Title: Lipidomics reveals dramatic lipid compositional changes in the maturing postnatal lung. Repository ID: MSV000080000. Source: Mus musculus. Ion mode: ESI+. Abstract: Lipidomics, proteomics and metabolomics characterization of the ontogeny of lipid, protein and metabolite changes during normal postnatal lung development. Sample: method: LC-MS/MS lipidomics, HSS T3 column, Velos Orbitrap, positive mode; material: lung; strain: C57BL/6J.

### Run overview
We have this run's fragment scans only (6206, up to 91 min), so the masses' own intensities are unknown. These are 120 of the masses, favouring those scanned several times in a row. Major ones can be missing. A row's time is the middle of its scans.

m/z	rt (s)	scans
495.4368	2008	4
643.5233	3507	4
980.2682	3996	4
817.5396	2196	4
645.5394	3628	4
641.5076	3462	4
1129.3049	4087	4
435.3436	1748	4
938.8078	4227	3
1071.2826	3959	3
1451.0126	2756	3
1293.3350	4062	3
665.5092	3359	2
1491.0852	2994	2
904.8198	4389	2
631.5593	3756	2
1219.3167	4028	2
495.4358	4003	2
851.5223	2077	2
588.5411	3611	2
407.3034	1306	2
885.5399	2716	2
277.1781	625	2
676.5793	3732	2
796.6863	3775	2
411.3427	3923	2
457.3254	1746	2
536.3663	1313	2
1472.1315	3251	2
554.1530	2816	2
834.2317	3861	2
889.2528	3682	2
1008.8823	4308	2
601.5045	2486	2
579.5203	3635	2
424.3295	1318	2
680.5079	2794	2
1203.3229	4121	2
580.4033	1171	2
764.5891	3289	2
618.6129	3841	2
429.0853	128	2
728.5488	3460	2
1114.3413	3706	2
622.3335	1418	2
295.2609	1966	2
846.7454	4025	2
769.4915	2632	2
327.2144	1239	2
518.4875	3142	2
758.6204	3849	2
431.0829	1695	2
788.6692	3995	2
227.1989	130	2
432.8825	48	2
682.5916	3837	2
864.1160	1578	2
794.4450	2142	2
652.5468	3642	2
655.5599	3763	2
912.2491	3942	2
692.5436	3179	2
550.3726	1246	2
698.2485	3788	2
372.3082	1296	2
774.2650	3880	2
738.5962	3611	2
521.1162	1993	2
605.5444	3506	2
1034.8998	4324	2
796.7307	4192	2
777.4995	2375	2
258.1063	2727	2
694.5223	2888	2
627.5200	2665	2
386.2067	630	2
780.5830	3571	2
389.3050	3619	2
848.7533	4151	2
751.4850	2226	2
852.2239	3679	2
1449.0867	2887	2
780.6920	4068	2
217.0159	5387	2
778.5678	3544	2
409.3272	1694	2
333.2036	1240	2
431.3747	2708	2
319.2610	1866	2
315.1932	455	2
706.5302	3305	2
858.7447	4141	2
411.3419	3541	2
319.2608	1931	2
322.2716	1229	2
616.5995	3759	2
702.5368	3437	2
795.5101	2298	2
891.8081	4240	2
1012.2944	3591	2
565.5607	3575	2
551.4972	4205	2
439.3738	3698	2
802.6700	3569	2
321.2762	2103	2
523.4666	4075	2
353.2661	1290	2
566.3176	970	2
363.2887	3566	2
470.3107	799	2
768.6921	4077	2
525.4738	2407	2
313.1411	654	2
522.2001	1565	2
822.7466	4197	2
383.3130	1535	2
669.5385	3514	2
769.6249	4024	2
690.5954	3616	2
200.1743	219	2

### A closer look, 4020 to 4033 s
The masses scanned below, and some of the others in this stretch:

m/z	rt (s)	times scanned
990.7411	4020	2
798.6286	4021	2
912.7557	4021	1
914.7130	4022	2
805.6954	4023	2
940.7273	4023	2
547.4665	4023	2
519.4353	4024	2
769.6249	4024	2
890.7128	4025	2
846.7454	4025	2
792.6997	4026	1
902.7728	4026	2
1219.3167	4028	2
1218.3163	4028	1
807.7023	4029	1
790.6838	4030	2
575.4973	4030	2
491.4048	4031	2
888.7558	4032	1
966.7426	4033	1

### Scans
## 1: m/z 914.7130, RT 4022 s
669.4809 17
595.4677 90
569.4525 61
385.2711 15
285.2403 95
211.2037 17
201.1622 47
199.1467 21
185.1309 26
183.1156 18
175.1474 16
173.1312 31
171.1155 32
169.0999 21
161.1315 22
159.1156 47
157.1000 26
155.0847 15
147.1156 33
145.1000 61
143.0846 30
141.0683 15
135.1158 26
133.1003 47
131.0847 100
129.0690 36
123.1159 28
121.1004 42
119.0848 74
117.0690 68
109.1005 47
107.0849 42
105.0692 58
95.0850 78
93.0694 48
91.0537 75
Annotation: Fragment formulas: 595.4677 C39H63O4+, 285.2403 C17H33O3+, 131.0847 C10H11+, 95.0850 C7H11+. triacylglycerol; TG 56:11; C59H92O6; [M+NH4]+.

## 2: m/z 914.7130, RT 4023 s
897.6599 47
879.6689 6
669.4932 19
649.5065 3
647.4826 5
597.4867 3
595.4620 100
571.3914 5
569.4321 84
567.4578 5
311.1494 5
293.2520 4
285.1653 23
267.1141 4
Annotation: Assigned product ions: 569.4321 C40H57O2+, 567.4578 C34H63O6+. Ion formula probably C59H96NO6+.

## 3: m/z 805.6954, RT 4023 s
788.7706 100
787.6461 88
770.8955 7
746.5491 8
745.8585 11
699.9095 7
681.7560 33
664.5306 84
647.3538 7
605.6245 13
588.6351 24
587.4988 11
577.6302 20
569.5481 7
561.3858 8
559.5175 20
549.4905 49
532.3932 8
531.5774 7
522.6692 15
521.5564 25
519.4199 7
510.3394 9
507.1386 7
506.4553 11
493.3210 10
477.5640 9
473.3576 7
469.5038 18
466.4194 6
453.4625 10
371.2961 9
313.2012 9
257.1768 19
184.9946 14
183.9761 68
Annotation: Ion formula probably C49H93N2O6+. This ion alone may not settle the call.

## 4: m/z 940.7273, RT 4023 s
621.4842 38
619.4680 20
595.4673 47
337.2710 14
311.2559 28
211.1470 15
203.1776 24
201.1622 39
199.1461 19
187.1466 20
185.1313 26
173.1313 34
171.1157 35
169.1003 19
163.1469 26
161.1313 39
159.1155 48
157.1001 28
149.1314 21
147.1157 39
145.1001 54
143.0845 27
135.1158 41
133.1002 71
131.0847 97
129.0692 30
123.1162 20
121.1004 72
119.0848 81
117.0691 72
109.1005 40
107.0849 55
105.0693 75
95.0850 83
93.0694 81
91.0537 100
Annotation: Peaks explained: 131.0847 C10H11+, 95.0850 C7H11+, 91.0537 C7H7+. triacylglycerol; TG 58:12; C61H94O6; [M+NH4]+.

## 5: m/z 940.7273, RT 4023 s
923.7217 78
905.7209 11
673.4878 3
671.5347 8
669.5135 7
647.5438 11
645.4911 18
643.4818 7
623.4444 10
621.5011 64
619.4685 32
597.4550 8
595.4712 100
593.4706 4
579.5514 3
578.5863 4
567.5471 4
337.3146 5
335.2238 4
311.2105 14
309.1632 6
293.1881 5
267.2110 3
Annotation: Assigned ions: 621.5011 C45H65O+, 619.4685 C41H63O4+. Ion formula probably C61H98NO6+.

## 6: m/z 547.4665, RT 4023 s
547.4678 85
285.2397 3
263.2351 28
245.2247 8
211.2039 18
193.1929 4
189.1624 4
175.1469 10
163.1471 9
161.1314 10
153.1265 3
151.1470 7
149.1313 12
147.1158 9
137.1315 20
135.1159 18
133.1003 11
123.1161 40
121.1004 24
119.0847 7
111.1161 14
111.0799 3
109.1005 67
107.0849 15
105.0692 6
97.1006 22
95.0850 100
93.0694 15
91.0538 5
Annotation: Fragment formulas: 109.1005 C8H13+, 95.0850 C7H11+. Ion C35H63O4+, likely [M+H-H2O]+ of C35H64O5; structure open. Likely class: Glycerolipids.

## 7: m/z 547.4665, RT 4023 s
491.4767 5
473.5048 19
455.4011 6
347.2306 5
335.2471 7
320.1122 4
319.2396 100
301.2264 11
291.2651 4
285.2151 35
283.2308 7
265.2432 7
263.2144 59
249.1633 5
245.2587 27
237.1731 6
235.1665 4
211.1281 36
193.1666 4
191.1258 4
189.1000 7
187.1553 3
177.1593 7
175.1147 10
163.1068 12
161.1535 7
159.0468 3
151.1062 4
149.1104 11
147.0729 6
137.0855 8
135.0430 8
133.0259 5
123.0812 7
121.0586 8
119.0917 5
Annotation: Composition C35H63O4+; not identified further. A better scan would help confirm this. Much of the strong signal is not assigned to this ion.

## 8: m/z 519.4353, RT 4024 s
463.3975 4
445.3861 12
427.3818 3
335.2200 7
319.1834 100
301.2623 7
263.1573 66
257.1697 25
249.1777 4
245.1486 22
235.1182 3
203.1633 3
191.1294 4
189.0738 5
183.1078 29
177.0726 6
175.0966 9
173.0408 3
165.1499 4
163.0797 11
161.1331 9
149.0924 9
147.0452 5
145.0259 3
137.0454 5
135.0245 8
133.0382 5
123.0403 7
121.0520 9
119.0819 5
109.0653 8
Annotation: Composition C33H59O4+; not identified further. A better scan would help confirm this. Much of the strong signal is not assigned to this ion.

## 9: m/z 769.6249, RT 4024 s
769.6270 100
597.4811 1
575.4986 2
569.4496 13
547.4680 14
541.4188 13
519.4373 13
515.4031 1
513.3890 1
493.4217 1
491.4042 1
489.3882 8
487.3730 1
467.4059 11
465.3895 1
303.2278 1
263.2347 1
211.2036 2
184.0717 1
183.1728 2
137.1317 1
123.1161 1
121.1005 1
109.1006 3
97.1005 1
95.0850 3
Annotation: Fragment formulas: 569.4496 C35H62NaO4+, 541.4188 C33H58NaO4+, 95.0850 C7H11+. Ion C47H86NaO6+, likely [M+Na]+ of C47H86O6; structure open. Likely class: Glycerolipids.

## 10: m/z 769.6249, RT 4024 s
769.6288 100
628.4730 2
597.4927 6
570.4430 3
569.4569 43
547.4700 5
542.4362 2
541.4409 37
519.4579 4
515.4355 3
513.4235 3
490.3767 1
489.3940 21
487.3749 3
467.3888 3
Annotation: Ion formula probably C47H86NaO6+.

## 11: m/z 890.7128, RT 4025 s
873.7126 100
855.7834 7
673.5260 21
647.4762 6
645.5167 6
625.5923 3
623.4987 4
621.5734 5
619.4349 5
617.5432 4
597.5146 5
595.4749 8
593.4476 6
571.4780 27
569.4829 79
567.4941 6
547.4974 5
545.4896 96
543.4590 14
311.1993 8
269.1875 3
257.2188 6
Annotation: Ion formula probably C57H96NO6+. Likely class: Glycerolipids.

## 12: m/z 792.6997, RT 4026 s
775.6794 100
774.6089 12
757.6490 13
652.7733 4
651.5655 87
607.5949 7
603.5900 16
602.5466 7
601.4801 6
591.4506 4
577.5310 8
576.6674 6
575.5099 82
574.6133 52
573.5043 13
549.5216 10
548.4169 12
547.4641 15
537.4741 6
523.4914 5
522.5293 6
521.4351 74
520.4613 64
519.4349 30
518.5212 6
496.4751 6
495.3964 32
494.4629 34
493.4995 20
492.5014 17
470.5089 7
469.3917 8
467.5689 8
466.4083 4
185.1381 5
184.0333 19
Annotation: Fragment formulas: 775.6794 C49H91O6+, 573.5043 C34H69O6+, 549.5216 C36H69O3+, 519.4349 C33H59O4+. Composition C49H94NO6+; not identified further.

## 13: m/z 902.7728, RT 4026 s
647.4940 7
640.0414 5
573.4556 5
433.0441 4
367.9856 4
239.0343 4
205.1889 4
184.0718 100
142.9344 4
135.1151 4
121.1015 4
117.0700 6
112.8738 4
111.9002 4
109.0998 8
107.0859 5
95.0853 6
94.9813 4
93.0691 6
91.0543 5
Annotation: By mass alone: 117.0700 C9H9+, 109.0998 C8H13+, 95.0853 C7H11+, 93.0691 C7H9+, 91.0543 C7H7+.

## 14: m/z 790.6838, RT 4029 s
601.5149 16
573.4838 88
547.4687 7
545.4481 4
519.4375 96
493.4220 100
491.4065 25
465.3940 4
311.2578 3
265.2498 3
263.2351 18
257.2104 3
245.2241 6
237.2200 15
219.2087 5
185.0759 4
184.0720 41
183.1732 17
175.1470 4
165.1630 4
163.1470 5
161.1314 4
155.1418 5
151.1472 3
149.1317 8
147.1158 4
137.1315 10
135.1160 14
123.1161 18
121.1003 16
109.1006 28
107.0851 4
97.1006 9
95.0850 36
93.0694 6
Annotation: Fragments: 573.4838 C37H65O4+, 519.4375 C33H59O4+, 493.4220 C31H57O4+. triacylglycerol; TG 46:3; C49H88O6; [M+NH4]+. Only the total of carbons and double bonds is known.

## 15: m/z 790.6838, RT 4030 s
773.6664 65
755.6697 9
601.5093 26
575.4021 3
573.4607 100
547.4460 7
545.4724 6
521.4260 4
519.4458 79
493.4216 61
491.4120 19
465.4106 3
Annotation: Ion formula probably C49H92NO6+. A better scan would help confirm this.

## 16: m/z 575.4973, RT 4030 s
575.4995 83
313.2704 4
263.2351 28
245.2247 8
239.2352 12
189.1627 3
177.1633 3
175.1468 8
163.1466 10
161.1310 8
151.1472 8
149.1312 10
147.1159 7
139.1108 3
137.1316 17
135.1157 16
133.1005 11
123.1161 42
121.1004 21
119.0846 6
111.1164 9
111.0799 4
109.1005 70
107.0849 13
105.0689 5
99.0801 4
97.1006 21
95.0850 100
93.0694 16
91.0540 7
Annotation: Fragment formulas: 263.2351 C18H31O+, 123.1161 C9H15+, 121.1004 C9H13+, 109.1005 C8H13+, 97.1006 C7H13+, 95.0850 C7H11+. Ion C37H67O4+, likely [M+H-H2O]+ of C37H68O5; structure open. Likely class: Glycerolipids.

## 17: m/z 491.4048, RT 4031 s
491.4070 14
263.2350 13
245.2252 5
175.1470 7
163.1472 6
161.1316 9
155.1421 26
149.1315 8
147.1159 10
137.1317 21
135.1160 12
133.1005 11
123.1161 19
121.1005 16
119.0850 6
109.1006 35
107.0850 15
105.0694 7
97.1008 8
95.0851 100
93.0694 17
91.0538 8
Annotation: Peaks explained: 155.1421 C10H19O+, 137.1317 C10H17+, 123.1161 C9H15+, 109.1006 C8H13+, 95.0851 C7H11+, 93.0694 C7H9+. Ion C31H55O4+, likely [M+H-H2O]+ of C31H56O5; structure open. Likely class: Glycerolipids.

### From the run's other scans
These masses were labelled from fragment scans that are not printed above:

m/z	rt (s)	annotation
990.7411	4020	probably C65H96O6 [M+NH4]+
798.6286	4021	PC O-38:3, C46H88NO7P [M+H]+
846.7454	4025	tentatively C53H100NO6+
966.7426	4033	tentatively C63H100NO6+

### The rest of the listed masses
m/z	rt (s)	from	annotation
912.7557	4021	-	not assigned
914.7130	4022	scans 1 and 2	TG 56:11, C59H92O6 [M+NH4]+
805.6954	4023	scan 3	tentatively C49H93N2O6+
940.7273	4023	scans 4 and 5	TG 58:12, C61H94O6 [M+NH4]+
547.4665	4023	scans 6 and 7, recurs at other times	probably C35H64O5 [M+H-H2O]+ (perhaps background, or a peak's tail)
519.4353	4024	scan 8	probably C33H59O4+ (the spectrum may be mixed)
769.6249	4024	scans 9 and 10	probably C47H86O6 [M+Na]+
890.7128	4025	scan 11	tentatively C57H96NO6+
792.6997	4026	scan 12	probably C49H94NO6+
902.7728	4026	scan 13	not assigned
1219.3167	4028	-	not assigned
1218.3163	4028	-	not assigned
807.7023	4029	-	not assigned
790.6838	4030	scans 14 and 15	TG 46:3, C49H88O6 [M+NH4]+
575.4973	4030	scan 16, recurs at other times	probably C37H68O5 [M+H-H2O]+ (perhaps background, or a peak's tail)
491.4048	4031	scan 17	probably C31H56O5 [M+H-H2O]+
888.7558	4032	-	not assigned